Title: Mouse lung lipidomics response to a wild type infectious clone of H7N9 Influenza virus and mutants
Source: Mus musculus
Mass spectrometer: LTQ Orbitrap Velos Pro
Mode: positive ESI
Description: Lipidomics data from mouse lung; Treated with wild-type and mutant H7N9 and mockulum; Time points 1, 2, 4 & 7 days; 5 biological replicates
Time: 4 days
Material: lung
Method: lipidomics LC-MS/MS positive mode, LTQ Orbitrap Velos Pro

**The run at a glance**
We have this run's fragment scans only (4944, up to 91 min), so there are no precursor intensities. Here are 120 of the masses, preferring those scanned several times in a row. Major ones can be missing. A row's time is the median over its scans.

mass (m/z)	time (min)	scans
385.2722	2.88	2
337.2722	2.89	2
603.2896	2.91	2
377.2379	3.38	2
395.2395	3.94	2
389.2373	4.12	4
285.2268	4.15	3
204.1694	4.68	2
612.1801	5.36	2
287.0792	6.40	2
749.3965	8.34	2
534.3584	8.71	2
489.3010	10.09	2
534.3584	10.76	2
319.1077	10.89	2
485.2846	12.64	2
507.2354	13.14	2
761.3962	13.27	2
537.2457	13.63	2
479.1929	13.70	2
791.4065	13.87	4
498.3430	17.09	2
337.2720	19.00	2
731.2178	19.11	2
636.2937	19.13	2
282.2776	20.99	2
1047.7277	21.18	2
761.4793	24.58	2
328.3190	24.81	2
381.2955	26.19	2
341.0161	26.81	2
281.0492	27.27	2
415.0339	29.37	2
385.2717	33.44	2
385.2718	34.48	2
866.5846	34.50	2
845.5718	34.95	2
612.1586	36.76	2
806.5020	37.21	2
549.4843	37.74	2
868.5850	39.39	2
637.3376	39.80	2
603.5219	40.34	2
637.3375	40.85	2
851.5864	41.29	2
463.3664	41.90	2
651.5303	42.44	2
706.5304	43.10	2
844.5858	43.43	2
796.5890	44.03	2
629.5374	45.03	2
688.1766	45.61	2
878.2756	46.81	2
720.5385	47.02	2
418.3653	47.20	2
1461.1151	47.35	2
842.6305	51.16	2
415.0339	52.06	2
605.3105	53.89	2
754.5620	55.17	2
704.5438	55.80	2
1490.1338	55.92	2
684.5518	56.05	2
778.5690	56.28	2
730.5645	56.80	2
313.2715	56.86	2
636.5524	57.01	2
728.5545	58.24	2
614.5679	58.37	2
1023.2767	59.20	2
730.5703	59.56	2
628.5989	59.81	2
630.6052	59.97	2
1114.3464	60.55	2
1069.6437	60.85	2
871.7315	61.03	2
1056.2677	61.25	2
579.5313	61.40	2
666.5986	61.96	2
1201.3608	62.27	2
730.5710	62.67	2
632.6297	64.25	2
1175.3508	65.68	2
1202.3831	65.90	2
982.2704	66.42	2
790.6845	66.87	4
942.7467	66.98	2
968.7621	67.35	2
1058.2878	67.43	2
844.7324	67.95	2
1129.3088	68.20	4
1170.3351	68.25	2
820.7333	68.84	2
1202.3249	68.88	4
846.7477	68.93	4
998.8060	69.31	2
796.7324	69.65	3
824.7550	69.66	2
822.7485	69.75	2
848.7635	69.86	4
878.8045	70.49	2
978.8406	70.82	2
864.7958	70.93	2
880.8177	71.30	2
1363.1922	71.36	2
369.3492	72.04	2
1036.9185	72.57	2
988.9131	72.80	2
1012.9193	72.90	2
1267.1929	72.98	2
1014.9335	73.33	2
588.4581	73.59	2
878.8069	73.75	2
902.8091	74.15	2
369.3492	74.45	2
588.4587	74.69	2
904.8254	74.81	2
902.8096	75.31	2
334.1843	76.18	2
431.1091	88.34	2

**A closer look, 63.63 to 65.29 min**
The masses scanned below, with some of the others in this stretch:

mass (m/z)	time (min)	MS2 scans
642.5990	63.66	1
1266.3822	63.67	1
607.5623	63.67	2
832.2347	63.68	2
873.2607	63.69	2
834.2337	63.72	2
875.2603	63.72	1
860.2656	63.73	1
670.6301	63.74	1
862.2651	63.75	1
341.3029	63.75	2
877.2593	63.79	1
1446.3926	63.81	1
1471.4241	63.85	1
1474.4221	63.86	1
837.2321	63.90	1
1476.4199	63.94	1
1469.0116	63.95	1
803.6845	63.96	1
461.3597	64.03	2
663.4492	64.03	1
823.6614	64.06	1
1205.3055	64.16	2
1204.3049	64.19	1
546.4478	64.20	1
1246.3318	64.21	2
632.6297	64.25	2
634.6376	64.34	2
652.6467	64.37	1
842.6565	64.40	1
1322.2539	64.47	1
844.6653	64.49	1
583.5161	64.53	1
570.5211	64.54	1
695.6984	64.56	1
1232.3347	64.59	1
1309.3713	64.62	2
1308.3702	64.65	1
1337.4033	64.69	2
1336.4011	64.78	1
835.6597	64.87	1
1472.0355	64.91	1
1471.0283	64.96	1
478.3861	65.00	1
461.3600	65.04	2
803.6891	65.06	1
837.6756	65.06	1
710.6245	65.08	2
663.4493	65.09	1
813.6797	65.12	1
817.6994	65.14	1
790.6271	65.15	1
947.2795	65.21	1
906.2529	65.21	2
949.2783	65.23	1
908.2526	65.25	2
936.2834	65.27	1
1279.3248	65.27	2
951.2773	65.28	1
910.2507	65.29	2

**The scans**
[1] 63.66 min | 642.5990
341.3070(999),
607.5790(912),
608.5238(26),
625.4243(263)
The ion is C39H80NO5+. Much of the strong signal is not assigned to this ion.

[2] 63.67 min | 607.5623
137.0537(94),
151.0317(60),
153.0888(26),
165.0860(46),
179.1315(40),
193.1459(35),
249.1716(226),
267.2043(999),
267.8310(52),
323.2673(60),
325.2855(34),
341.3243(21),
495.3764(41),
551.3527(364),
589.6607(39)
The ion is C39H75O4+. This scan alone may not settle the call.

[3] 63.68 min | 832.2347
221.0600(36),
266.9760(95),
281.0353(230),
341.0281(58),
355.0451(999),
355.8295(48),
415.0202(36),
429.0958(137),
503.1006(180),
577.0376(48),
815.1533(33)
Reads as siloxane background ion. This scan alone may not settle the call. (p = 0.93)

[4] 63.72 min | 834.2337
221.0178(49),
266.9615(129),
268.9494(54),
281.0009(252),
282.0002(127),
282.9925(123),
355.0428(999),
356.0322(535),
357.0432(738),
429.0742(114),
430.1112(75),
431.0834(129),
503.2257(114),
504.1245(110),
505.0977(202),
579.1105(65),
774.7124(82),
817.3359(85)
Reads as siloxane background ion. This scan alone may not settle the call. (p = 0.93)

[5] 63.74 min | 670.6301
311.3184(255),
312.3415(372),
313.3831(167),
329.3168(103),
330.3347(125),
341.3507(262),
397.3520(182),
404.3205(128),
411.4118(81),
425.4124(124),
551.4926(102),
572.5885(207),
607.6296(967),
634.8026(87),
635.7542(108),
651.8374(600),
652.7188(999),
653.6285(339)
Best ion formula, uncertain: C41H84NO5+.

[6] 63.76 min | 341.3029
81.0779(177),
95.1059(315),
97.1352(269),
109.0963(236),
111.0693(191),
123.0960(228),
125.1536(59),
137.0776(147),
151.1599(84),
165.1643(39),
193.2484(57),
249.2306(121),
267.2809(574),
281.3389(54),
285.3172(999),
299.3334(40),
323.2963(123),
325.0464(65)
The ion is C21H41O3+. This scan alone may not settle the call. Much of the strong signal is not assigned to this ion.

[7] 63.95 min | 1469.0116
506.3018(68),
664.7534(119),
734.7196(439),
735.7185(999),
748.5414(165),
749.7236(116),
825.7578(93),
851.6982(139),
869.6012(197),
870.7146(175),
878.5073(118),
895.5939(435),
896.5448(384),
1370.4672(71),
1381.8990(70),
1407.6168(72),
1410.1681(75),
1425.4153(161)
Best ion formula, uncertain: C81H148NO17P2+. Much of the strong signal is not assigned to this ion.

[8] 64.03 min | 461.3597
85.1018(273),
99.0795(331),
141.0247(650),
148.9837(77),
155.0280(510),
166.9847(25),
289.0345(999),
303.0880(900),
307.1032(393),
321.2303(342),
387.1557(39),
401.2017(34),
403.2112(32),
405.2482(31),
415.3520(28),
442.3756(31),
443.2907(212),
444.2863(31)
The ion is C29H49O4+. This scan alone may not settle the call. Much of the strong signal is not assigned to this ion.

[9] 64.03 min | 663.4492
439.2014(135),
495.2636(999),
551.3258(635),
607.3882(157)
Likely Tris(2,4-di-tert-butylphenyl)phosphate, CC(C)(C)c1ccc(OP(=O)(Oc2ccc(C(C)(C)C)cc2C(C)(C)C)Oc2ccc(C(C)(C)C)cc2C(C)(C)C)c(C(C)(C)C)c1 (C42H63O4P, [M+H]+). (p = 0.80). Likely class: Organic phosphoric acids and derivatives.
Chance of each structure for C42H63O4P [M+H]+:
Tris(2,4-di-tert-butylphenyl)phosphate, CC(C)(C)c1ccc(OP(=O)(Oc2ccc(C(C)(C)C)cc2C(C)(C)C)Oc2ccc(C(C)(C)C)cc2C(C)(C)C)c(C(C)(C)C)c1 (0.80)
tris(3,5-ditert-butylphenyl) phosphate, CC(C)(C)c1cc(OP(=O)(Oc2cc(C(C)(C)C)cc(C(C)(C)C)c2)Oc2cc(C(C)(C)C)cc(C(C)(C)C)c2)cc(C(C)(C)C)c1 (0.04)
none of these (0.16)
Peak assignments:
439.2014 C26H32O4P+
495.2636 C30H40O4P+
551.3258 C34H48O4P+
607.3882 C38H56O4P+

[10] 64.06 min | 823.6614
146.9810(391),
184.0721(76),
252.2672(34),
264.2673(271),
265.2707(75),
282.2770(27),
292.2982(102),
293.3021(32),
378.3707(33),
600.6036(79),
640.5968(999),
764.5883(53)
Likely formula C46H93N2O6P ([M+Na]+, ion C46H93N2NaO6P+). (p = 0.89).
Peak assignments:
146.9810 C2H5NaO4P+
264.2673 C18H34N+
292.2982 C20H38N+
640.5968 C41H79NNaO2+
764.5883 C43H84NNaO6P+

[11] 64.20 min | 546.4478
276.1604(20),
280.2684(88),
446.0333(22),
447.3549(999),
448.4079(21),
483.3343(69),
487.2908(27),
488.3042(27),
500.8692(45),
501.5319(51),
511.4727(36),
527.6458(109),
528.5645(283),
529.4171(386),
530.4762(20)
Best ion formula, uncertain: C34H60NO4+. Much of the strong signal is not assigned to this ion.

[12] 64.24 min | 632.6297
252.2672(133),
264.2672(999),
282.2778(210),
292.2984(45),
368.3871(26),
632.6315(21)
Fragments are those of a ceramide. Mass fits Cer 18:1;O2/24:0, C42H83NO3, as [M+H-H2O]+. Double-bond positions are not determined.
Peak assignments:
252.2672 C17H34N+
264.2672 C18H34N+
282.2778 C18H36NO+
292.2984 C20H38N+
632.6315 C42H82NO2+ (precursor)

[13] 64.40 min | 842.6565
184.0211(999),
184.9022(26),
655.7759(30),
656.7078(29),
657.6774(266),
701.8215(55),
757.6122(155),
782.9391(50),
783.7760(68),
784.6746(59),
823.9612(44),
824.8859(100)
Best ion formula, uncertain: C48H93NO8P+. This scan alone may not settle the call.

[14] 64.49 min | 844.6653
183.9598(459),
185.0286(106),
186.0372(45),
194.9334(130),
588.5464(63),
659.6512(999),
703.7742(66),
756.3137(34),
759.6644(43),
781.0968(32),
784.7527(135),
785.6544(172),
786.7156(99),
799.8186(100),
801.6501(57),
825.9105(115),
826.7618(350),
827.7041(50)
Best ion formula, uncertain: C48H93NO8P+. The selected precursor is its M+2 isotope peak.

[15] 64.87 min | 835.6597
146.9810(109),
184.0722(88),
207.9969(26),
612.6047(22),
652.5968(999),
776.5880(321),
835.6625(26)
Likely formula C47H93N2O6P ([M+Na]+, ion C47H93N2NaO6P+). (p = 0.96). Likely class: Sphingolipids.
Peak assignments:
146.9810 C2H5NaO4P+
652.5968 C42H79NNaO2+
776.5880 C44H84NNaO6P+
835.6625 C47H93N2NaO6P+ (precursor)

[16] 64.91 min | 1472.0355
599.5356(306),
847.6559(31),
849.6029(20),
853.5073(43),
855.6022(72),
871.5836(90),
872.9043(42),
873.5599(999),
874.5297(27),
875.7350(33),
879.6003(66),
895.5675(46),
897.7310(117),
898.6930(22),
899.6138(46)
Best ion formula, uncertain: C81H150NO17P2+. The selected precursor is its M+1 isotope peak.

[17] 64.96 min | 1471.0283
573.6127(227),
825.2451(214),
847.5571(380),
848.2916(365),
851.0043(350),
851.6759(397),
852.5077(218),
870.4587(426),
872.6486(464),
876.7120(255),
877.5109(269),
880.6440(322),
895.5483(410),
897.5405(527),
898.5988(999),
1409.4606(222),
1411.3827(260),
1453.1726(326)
Best ion formula, uncertain: C81H150NO17P2+. This scan alone may not settle the call. Much of the strong signal is not assigned to this ion.

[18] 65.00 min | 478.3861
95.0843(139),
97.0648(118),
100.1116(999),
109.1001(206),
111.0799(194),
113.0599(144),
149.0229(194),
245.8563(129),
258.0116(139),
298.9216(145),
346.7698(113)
Best ion formula, uncertain: C29H52NO4+. (p = 0.72).
Peak assignments:
95.0843 C7H11+
97.0648 C6H9O+
100.1116 C6H14N+
109.1001 C8H13+
111.0799 C7H11O+
113.0599 C6H9O2+
149.0229 C8H5O3+

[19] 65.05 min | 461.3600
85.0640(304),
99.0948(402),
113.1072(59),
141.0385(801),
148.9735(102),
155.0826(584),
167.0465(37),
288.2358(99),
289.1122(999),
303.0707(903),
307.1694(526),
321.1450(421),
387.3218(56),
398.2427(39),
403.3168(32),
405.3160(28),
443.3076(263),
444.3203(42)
The ion is C29H49O4+. This scan alone may not settle the call. Much of the strong signal is not assigned to this ion.

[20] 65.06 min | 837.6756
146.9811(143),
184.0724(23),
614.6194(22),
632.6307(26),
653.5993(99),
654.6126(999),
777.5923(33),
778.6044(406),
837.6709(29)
Likely the lipid SM 42:1;O2 (C47H95N2O6P, [M+Na]+). (p = 0.87).
Peak assignments:
146.9811 C2H5NaO4P+
778.6044 C44H86NNaO6P+
837.6709 C47H95N2NaO6P+ (precursor)

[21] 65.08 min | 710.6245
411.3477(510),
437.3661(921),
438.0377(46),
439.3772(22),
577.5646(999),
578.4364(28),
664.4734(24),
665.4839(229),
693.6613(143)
The ion is C43H84NO6+.

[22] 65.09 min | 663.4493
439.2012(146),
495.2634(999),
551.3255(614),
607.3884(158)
Likely Tris(2,4-di-tert-butylphenyl)phosphate, CC(C)(C)c1ccc(OP(=O)(Oc2ccc(C(C)(C)C)cc2C(C)(C)C)Oc2ccc(C(C)(C)C)cc2C(C)(C)C)c(C(C)(C)C)c1 (C42H63O4P, [M+H]+). (p = 0.80). Likely class: Organic phosphoric acids and derivatives.
Chance of each structure for C42H63O4P [M+H]+:
Tris(2,4-di-tert-butylphenyl)phosphate, CC(C)(C)c1ccc(OP(=O)(Oc2ccc(C(C)(C)C)cc2C(C)(C)C)Oc2ccc(C(C)(C)C)cc2C(C)(C)C)c(C(C)(C)C)c1 (0.80)
tris(3,5-ditert-butylphenyl) phosphate, CC(C)(C)c1cc(OP(=O)(Oc2cc(C(C)(C)C)cc(C(C)(C)C)c2)Oc2cc(C(C)(C)C)cc(C(C)(C)C)c2)cc(C(C)(C)C)c1 (0.04)
none of these (0.16)
Peak assignments:
439.2012 C26H32O4P+
495.2634 C30H40O4P+
551.3255 C34H48O4P+
607.3884 C38H56O4P+

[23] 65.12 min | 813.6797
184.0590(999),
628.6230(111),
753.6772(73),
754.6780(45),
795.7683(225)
Best ion formula, uncertain: C47H94N2O6P+.

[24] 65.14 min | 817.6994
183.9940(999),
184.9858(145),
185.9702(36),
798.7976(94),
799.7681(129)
Best ion formula, uncertain: C47H96N2O6P+. The selected precursor is its M+2 isotope peak.

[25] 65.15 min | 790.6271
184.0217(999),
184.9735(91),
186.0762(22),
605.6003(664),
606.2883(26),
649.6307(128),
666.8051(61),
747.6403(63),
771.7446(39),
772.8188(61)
The ion is C44H89NO8P+.

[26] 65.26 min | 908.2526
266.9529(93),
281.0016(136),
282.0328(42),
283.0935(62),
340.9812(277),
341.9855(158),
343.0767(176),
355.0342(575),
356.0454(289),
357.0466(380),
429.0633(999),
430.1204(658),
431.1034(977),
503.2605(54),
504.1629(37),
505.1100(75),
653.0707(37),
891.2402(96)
Reads as siloxane background ion. This scan alone may not settle the call. (p = 0.93)

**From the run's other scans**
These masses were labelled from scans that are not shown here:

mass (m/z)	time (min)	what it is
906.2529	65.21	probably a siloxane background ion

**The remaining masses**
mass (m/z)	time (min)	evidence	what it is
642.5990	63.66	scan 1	probably C39H80NO5+ (the spectrum may be mixed)
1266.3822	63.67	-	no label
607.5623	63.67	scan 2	probably C39H75O4+
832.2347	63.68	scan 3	probably a siloxane background ion
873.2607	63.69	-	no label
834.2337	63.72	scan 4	probably a siloxane background ion
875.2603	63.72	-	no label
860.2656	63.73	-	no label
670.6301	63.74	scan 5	tentatively C41H84NO5+
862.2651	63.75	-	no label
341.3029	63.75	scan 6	probably C21H41O3+ (the spectrum may be mixed)
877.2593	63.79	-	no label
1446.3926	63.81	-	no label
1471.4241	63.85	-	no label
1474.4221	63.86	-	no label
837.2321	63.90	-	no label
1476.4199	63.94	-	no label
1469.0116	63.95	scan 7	tentatively C81H148NO17P2+ (the spectrum may be mixed)
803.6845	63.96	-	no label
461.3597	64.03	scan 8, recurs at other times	probably C29H49O4+ (the spectrum may be mixed) (perhaps background, or a peak's tail)
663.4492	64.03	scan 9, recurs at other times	likely Tris(2,4-di-tert-butylphenyl)phosphate, C42H63O4P [M+H]+, usually a lab contaminant (perhaps background, or a peak's tail)
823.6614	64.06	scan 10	probably C46H93N2O6P [M+Na]+
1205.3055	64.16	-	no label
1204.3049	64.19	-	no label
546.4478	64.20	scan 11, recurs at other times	tentatively C34H60NO4+ (the spectrum may be mixed) (perhaps background, or a peak's tail)
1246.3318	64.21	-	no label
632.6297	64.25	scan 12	Cer 18:1;O2/24:0, C42H83NO3 [M+H-H2O]+
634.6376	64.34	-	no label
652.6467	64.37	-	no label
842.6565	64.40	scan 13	tentatively C48H93NO8P+
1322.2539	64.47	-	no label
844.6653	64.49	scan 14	perhaps an isotope peak of C48H93NO8P+
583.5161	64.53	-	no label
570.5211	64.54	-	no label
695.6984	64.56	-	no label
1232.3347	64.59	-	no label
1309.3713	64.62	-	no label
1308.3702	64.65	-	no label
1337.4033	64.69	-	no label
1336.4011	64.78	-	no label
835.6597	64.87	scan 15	probably C47H93N2O6P [M+Na]+
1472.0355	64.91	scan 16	perhaps an isotope peak of C81H150NO17P2+
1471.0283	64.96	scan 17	tentatively C81H150NO17P2+ (the spectrum may be mixed)
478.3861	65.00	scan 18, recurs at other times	tentatively C29H52NO4+ (perhaps background, or a peak's tail)
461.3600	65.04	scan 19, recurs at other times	probably C29H49O4+ (the spectrum may be mixed) (perhaps background, or a peak's tail)
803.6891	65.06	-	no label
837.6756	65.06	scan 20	likely SM 42:1;O2, C47H95N2O6P [M+Na]+
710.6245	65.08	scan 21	probably C43H84NO6+
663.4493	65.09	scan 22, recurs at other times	likely Tris(2,4-di-tert-butylphenyl)phosphate, C42H63O4P [M+H]+, usually a lab contaminant (perhaps background, or a peak's tail)
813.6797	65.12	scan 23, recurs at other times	tentatively C47H94N2O6P+ (perhaps background, or a peak's tail)
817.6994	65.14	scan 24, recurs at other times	perhaps an isotope peak of C47H96N2O6P+ (perhaps background, or a peak's tail)
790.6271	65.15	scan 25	probably C44H89NO8P+
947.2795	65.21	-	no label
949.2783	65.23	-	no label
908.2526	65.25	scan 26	probably a siloxane background ion
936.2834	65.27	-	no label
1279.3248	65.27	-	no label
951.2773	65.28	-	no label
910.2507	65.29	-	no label